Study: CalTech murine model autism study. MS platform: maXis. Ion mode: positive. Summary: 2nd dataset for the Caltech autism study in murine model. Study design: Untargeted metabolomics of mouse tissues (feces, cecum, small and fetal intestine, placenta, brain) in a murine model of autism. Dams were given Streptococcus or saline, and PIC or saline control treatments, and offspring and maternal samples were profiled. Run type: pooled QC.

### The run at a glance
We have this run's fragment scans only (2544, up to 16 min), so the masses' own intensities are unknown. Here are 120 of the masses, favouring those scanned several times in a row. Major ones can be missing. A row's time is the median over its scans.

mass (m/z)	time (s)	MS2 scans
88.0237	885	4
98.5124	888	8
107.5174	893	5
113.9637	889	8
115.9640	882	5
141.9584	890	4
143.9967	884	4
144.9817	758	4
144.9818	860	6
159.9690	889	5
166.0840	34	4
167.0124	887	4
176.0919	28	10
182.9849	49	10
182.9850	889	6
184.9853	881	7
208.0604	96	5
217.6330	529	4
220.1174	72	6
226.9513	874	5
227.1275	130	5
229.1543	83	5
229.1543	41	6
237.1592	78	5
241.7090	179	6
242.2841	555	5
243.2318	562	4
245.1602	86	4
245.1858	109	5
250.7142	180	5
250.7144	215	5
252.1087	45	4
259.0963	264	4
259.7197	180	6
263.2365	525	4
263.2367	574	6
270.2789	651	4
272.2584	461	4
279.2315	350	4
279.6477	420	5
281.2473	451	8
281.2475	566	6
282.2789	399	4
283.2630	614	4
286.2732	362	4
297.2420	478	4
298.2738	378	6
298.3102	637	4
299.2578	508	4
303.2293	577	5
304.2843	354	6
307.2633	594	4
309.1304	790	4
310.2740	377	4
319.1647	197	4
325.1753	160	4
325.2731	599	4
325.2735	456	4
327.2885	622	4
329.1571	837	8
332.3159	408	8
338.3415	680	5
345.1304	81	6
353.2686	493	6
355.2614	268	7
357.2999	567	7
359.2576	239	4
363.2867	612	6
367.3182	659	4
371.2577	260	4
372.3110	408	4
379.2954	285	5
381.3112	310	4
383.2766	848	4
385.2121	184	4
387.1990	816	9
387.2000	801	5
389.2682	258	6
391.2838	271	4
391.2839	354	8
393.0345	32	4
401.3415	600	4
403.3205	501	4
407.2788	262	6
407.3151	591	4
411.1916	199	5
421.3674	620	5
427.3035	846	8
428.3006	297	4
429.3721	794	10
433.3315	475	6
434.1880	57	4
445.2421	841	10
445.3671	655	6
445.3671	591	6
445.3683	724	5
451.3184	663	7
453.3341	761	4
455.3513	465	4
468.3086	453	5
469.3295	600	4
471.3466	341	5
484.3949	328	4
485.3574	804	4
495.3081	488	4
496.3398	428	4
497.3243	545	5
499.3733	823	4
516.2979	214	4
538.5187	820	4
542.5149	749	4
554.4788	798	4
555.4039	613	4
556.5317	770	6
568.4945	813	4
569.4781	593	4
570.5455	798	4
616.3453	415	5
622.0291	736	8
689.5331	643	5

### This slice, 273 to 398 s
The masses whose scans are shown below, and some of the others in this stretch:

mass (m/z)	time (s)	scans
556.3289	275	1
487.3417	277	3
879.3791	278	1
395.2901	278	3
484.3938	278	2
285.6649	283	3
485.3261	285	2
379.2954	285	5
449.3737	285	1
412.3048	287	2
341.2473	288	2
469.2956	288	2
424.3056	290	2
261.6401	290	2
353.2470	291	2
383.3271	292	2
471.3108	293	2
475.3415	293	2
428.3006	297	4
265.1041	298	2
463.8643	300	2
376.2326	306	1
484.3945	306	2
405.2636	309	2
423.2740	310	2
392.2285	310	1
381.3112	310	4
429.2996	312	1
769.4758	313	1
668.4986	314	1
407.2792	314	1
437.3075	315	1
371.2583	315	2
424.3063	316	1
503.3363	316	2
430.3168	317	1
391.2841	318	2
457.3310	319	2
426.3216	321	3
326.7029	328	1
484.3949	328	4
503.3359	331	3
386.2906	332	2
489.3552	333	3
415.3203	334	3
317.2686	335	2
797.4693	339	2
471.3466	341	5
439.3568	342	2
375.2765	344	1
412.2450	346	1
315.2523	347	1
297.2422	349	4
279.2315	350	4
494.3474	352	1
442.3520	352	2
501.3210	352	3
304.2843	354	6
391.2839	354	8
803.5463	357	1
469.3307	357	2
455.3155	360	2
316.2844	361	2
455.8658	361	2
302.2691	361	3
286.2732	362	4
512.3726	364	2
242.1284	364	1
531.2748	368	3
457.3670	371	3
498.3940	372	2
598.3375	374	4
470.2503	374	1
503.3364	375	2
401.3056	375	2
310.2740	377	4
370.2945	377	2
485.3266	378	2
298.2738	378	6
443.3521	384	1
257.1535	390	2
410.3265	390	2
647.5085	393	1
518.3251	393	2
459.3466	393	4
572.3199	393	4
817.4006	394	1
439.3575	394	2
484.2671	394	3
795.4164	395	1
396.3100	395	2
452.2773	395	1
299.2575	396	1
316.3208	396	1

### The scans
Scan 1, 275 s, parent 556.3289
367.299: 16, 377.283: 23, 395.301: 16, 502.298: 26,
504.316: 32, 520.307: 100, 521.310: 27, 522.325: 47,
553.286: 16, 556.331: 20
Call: Tentative composition C29H50NO7S+. Class: Steroids and steroid derivatives.
Annotated peaks: 367.299 C26H39O+; 377.283 C27H37O+; 395.301 C20H43O7+ loss of C9H7NS; 502.298 C29H44NO4S+ loss of 3 H2O; 520.307 C29H46NO5S+ loss of 2 H2O; 556.331 C29H50NO7S+ precursor

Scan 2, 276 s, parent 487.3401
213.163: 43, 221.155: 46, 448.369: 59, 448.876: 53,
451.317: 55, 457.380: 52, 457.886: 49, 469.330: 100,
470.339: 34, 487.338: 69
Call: Ion formula C30H47O5+; adduct and structure open.

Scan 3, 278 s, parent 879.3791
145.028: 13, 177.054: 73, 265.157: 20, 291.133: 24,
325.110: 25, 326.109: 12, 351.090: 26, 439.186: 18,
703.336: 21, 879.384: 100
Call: C48H55N4O12+; most likely C48H54N4O12 as [M+H]+. No structure assigned.
Annotated peaks: 145.028 C9H5O2+; 177.054 C10H9O3+; 265.157 C17H19N3+•; 291.133 C15H19N2O4+; 326.109 C11H20NO10+; 439.186 C24H27N2O6+; 879.384 C48H55N4O12+ precursor

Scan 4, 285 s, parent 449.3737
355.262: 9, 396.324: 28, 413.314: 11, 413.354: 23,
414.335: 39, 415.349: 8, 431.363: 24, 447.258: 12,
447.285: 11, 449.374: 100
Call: Ion formula C27H49N2O3+; adduct and structure open.

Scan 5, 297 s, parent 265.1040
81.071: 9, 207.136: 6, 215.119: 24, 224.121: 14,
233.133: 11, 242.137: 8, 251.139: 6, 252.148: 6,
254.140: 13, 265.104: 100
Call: By mass alone: 81.071 C6H9+. Formula: undetermined. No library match.

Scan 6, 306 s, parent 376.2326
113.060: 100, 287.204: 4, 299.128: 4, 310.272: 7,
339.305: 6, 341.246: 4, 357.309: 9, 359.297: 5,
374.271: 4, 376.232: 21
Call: Tentative composition C18H34NO7+.
Annotated peaks: 113.060 C6H9O2+; 376.232 C18H34NO7+ precursor

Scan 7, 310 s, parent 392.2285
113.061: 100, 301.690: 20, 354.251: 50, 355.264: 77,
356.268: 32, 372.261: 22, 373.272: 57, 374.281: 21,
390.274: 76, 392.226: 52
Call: Formula: undetermined. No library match.

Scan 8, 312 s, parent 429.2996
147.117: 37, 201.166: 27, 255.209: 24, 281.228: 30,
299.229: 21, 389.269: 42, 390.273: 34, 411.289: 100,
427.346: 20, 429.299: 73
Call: Ion formula C27H41O4+; adduct and structure open.

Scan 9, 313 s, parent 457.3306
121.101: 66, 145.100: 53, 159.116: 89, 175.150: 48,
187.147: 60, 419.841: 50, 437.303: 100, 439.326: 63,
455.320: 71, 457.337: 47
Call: Ion formula C29H45O4+; adduct and structure open.

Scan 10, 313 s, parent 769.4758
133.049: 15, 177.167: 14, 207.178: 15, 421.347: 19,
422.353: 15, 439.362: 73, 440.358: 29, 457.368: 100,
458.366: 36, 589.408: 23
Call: Tentative composition C41H69O13+. A better scan would help confirm this.

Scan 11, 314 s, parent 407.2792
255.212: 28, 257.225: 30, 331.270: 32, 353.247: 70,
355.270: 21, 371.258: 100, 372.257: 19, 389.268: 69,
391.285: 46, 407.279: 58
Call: Ion formula C24H39O5+; adduct and structure open. Class: Steroids and steroid derivatives.
Annotated peaks: 255.212 C19H27+ loss of C5H12O5; 257.225 C19H29+ loss of C5H10O5; 353.247 C24H33O2+ loss of 3 H2O; 371.258 C24H35O3+ loss of 2 H2O; 389.268 C24H37O4+ loss of H2O; 407.279 C24H39O5+ precursor

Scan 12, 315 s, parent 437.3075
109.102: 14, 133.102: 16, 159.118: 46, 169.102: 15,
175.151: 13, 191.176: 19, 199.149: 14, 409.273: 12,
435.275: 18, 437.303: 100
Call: By mass alone: 169.102 C13H13+, 133.102 C10H13+, 109.102 C8H13+. Formula: undetermined. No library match.

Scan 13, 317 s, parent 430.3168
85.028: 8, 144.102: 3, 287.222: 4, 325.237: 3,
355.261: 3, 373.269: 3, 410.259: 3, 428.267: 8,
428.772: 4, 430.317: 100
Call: Level 3: CAR 16:1;O2 | C23H43NO6 | [M+H]+.
Annotated peaks: 85.028 C4H5O2+; 144.102 C7H14NO2+; 287.222 C16H31O4+ loss of C7H13NO2; 325.237 C19H33O4+ loss of C4H11NO2; 430.317 C23H44NO6+ precursor

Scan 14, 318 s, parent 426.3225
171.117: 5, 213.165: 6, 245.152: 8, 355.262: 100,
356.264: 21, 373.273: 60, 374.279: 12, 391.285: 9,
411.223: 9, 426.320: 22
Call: [M+NH4]+ of C24H40O5; probably cholic acid, CC(CCC(=O)O)C1CCC2C3C(O)CC4CC(O)CCC4(C)C3CC(O)C12C or a near isomer. Class: Steroids and steroid derivatives. A better scan would help confirm this.
Candidates for C24H40O5 [M+NH4]+, with the chance of each: 13% cholic acid, CC(CCC(=O)O)C1CCC2C3C(O)CC4CC(O)CCC4(C)C3CC(O)C12C; 5% Muricholic acid, CC(CCC(=O)O)C1CCC2C3C(O)C(O)C4CC(O)CCC4(C)C3CCC12C; 4% 1,3,12-Trihydroxycholan-24-oic acid, CC(CCC(=O)O)C1CCC2C3CCC4CC(O)CC(O)C4(C)C3CC(O)C12C; 78% not listed
Annotated peaks: 171.117 C13H15+; 355.262 C24H35O2+; 373.273 C24H37O3+ loss of 2 H2O + NH3; 391.285 C24H39O4+ loss of H2O + NH3; 426.320 C24H44NO5+ precursor

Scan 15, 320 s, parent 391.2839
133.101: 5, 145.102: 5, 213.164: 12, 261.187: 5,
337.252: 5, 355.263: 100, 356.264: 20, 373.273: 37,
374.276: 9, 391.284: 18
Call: Comes out with scan 14, and the two masses fit one molecule, C24H40O5, as [M+NH4]+ there and [M+H-H2O]+ here. The ion is then C24H39O4+.
Annotated peaks: 133.101 C10H13+; 145.102 C11H13+; 213.164 C16H21+ loss of C8H18O4; 337.252 C24H33O+ loss of 3 H2O; 355.263 C24H35O2+ loss of 2 H2O; 373.273 C24H37O3+ loss of H2O; 391.284 C24H39O4+ precursor

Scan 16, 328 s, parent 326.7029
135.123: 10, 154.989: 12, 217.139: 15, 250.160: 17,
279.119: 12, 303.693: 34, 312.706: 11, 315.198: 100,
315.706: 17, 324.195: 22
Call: Formula: undetermined. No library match.

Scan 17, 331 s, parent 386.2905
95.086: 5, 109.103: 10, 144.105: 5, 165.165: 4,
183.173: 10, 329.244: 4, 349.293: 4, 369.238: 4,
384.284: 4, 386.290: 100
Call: Tentative composition C21H40NO5+.

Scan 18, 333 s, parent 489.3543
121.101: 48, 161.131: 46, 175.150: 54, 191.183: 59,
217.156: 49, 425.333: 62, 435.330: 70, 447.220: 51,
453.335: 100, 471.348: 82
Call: Ion formula C30H49O5+; adduct and structure open. A better scan would help confirm this.

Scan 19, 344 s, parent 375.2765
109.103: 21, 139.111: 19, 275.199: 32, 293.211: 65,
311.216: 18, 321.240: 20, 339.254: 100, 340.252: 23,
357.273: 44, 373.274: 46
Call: Precursor loses 2 H2O to 339.254. Formula: undetermined. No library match.

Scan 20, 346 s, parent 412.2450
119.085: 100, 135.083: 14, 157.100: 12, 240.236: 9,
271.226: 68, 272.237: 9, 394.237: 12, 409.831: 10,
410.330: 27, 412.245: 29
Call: Level 3: LPE 13:0 | C18H38NO7P | [M+H]+.
Annotated peaks: 119.085 C9H11+; 157.100 C12H13+; 271.226 C16H31O3+ loss of C2H8NO4P; 412.245 C18H39NO7P+ precursor

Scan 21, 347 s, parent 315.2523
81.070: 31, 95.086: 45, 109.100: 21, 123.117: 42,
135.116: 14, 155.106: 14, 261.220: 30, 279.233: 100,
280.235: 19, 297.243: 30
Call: Ion formula C18H35O4+; adduct and structure open.
Annotated peaks: 81.070 C6H9+; 95.086 C7H11+; 109.100 C8H13+; 123.117 C9H15+ loss of C9H20O4; 135.116 C10H15+; 155.106 C9H15O2+ loss of C9H20O2; 261.220 C18H29O+ loss of 3 H2O; 297.243 C18H33O3+ loss of H2O

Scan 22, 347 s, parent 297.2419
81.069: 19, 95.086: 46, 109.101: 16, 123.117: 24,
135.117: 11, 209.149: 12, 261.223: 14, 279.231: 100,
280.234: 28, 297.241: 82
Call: Ion formula C18H33O3+; adduct and structure open.
Annotated peaks: 95.086 C7H11+; 109.101 C8H13+ loss of C10H20O3; 123.117 C9H15+ loss of C9H18O3; 135.117 C10H15+ loss of C8H18O3; 279.231 C18H31O2+ loss of H2O; 297.241 C18H33O3+ precursor

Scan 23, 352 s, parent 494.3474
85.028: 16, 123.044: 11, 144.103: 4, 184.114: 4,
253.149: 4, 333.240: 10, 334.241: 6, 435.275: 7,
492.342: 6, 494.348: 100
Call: Fragments are those of a acylcarnitine. Mass fits CAR 21:4;O2, C28H47NO6, as [M+H]+.
Annotated peaks: 85.028 C4H5O2+; 123.044 C7H7O2+; 435.275 C25H39O6+ loss of C3H9N; 494.348 C28H48NO6+ precursor

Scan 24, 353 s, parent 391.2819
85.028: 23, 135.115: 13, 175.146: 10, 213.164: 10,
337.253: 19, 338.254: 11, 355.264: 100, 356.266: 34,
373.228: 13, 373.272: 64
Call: Ion formula C24H39O4+; adduct and structure open. Class: Steroids and steroid derivatives. A better scan would help confirm this.
Annotated peaks: 85.028 C4H5O2+; 213.164 C16H21+ loss of C8H18O4; 337.253 C24H33O+ loss of 3 H2O; 355.264 C24H35O2+ loss of 2 H2O; 373.272 C24H37O3+ loss of H2O

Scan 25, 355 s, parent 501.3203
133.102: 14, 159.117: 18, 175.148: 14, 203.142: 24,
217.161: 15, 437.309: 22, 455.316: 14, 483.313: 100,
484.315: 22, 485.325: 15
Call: Ion formula C30H45O6+; adduct and structure open.

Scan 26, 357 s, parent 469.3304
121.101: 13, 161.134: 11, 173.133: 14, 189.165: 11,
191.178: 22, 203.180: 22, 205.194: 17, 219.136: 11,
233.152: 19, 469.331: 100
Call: Ion formula C30H45O4+; adduct and structure open. Class: Prenol lipids.
Annotated peaks: 121.101 C9H13+; 173.133 C13H17+; 191.178 C14H23+; 203.180 C15H23+; 205.194 C15H25+; 469.331 C30H45O4+ precursor

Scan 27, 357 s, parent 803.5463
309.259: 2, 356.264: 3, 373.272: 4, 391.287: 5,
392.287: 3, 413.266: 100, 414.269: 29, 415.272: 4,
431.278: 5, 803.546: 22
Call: Ion formula C48H76NaO8+; adduct and structure open. A better scan would help confirm this.

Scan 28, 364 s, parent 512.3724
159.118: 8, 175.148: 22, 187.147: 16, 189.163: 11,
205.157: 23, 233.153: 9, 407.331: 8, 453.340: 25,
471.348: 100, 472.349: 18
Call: Ion formula C32H50NO4+; adduct and structure open. This ion alone may not settle the call.
Annotated peaks: 175.148 C13H19+; 187.147 C14H19+; 189.163 C14H21+; 233.153 C15H21O2+; 407.331 C29H43O+ loss of C3H7NO3; 471.348 C30H47O4+ loss of C2H3N

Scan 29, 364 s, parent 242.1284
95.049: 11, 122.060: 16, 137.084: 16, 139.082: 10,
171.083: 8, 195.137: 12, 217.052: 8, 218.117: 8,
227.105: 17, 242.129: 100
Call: Tentative composition C14H16N3O+.

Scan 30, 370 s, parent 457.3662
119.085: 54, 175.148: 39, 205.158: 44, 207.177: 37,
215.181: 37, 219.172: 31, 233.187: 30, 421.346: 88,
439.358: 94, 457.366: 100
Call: Ion formula C30H49O3+; adduct and structure open.
Annotated peaks: 119.085 C9H11+; 175.148 C13H19+; 205.158 C14H21O+; 421.346 C30H45O+ loss of 2 H2O; 439.358 C30H47O2+ loss of H2O; 457.366 C30H49O3+ precursor

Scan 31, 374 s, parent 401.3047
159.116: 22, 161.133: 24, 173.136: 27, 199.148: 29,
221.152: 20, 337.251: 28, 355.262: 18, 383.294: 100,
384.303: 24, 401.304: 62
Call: Ion formula C26H41O3+; adduct and structure open. Class: Steroids and steroid derivatives.
Annotated peaks: 159.116 C12H15+; 161.133 C12H17+; 199.148 C15H19+; 337.251 C24H33O+; 355.262 C24H35O2+ loss of C2H6O; 383.294 C26H39O2+ loss of H2O; 384.303 C26H40O2+•; 401.304 C26H41O3+ precursor

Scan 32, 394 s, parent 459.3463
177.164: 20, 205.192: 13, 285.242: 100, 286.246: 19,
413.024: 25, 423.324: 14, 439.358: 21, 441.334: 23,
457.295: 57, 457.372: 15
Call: Ion formula C29H47O4+; adduct and structure open.
Annotated peaks: 177.164 C13H21+; 285.242 C17H33O3+ loss of C12H14O; 423.324 C29H43O2+ loss of 2 H2O; 441.334 C29H45O3+ loss of H2O

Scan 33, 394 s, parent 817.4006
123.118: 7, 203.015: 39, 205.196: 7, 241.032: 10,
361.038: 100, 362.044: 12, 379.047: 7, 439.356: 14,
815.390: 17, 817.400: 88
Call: [M+Na]+ of C41H62O15; a weak lead is Betavulgaroside IV, CC1(C)CCC2(C(=O)O)CCC3(C)C(=CCC4C5(C)CCC(OC6OC(C(=O)O)C(O)C(OC(OCC(=O)O)C(O)C(=O)O)C6O)C(C)(C)C5CCC43C)C2C1 or something close to it.
Annotated peaks: 241.032 C8H10NaO7+; 379.047 C11H16NaO13+; 817.400 C41H62NaO15+ precursor

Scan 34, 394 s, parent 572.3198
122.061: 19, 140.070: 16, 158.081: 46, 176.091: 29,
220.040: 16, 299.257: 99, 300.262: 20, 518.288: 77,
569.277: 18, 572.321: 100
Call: Precursor loses 3 H2O to 518.288. By mass alone: 158.081 C7H12NO3+. Formula: undetermined. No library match.

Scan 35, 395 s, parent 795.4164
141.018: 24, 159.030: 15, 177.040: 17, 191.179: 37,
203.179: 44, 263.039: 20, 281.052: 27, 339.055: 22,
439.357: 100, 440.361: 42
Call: Appears at about the same time as scan 33, and together they fit one molecule, C41H62O15, as [M+Na]+ there and [M+H]+ here. [M+H]+ of C41H62O15; a weak lead is Betavulgaroside IV, CC1(C)CCC2(C(=O)O)CCC3(C)C(=CCC4C5(C)CCC(OC6OC(C(=O)O)C(O)C(OC(OCC(=O)O)C(O)C(=O)O)C6O)C(C)(C)C5CCC43C)C2C1 or something close to it.
Annotated peaks: 141.018 C6H5O4+; 177.040 C6H9O6+; 191.179 C14H23+; 203.179 C15H23+; 263.039 C9H11O9+; 339.055 C11H15O12+; 439.357 C30H47O2+

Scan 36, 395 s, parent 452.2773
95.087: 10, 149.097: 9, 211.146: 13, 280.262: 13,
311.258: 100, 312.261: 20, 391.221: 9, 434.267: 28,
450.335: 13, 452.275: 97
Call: Ion formula C21H43NO7P+; adduct and structure open. Class: Glycerophospholipids.
Annotated peaks: 211.146 C9H24O3P+; 311.258 C19H35O3+ loss of C2H8NO4P; 434.267 C21H41NO6P+ loss of H2O; 452.275 C21H43NO7P+ precursor

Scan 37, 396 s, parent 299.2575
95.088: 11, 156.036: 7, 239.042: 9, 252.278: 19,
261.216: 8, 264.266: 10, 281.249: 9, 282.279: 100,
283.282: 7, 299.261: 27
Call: Tentative composition C18H35O3+. Some main peaks are unassigned, so the spectrum may be mixed.

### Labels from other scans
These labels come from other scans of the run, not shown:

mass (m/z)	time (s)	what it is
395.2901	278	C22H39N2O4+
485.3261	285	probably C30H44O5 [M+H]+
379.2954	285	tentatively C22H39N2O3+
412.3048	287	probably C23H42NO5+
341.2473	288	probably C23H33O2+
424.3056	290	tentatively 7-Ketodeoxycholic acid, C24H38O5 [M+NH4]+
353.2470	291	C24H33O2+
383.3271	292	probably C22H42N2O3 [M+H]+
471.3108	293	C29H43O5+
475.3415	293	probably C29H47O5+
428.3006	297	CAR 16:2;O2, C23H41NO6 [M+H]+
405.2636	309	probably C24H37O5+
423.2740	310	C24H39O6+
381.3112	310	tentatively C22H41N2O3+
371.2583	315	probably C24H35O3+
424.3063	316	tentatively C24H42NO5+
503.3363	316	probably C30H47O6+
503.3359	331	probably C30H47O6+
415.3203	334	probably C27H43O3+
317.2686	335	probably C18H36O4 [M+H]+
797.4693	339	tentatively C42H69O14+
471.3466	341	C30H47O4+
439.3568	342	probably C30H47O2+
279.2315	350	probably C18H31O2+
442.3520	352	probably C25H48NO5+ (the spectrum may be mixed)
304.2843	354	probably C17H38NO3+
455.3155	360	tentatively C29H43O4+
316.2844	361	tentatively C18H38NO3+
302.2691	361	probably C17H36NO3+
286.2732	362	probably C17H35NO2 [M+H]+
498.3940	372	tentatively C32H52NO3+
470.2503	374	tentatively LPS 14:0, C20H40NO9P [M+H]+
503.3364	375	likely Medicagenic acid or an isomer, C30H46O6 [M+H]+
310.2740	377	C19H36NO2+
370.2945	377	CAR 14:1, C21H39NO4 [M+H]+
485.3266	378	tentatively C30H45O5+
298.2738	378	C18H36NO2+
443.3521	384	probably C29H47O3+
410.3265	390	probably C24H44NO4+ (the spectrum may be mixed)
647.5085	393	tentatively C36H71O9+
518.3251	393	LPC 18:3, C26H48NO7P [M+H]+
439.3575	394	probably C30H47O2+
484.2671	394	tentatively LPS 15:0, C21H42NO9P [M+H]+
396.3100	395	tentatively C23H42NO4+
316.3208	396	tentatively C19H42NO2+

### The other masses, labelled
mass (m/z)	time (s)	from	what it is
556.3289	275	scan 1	tentatively C29H50NO7S+
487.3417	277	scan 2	probably C30H47O5+
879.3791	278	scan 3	probably C48H54N4O12 [M+H]+
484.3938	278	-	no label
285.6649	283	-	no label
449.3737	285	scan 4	probably C27H49N2O3+
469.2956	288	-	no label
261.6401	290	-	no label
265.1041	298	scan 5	no label
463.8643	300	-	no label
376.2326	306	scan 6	tentatively C18H34NO7+
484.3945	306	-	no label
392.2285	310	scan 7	no label
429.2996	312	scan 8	probably C27H41O4+
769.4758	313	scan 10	tentatively C41H69O13+
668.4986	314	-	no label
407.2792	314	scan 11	C24H39O5+
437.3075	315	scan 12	no label
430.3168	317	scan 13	CAR 16:1;O2, C23H43NO6 [M+H]+
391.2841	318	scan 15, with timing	probably [M+H-H2O]+ of the molecule that gives 426.3216 (likely cholic acid or an isomer)
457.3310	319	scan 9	probably C29H45O4+
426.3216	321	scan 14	likely cholic acid or an isomer, C24H40O5 [M+NH4]+
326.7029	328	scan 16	no label
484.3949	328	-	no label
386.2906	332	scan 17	tentatively C21H40NO5+
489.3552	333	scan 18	probably C30H49O5+
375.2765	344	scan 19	no label
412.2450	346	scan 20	LPE 13:0, C18H38NO7P [M+H]+
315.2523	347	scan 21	C18H35O4+
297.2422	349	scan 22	C18H33O3+
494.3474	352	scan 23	CAR 21:4;O2, C28H47NO6 [M+H]+
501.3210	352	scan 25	probably C30H45O6+
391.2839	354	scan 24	probably C24H39O4+
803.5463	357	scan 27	probably C48H76NaO8+
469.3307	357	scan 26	C30H45O4+
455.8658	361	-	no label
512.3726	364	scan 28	probably C32H50NO4+
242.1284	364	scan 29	tentatively C14H16N3O+
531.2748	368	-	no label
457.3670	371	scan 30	C30H49O3+
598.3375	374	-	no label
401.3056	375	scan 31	C26H41O3+
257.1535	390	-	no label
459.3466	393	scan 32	C29H47O4+
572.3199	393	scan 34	no label
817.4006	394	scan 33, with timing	probably [M+Na]+ of the molecule that gives 795.4164 (tentatively Betavulgaroside IV or an isomer)
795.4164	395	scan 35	tentatively Betavulgaroside IV or an isomer, C41H62O15 [M+H]+
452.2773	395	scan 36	C21H43NO7P+
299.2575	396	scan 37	tentatively C18H35O3+ (the spectrum may be mixed)

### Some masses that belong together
- At 321 s, 2 masses probably come from one molecule, likely cholic acid or an isomer (C24H40O5): 426.3216 [M+NH4]+ and 391.2841 [M+H-H2O]+.
- At 395 s, 2 masses probably come from one molecule, tentatively Betavulgaroside IV or an isomer (C41H62O15): 795.4164 [M+H]+ and 817.4006 [M+Na]+.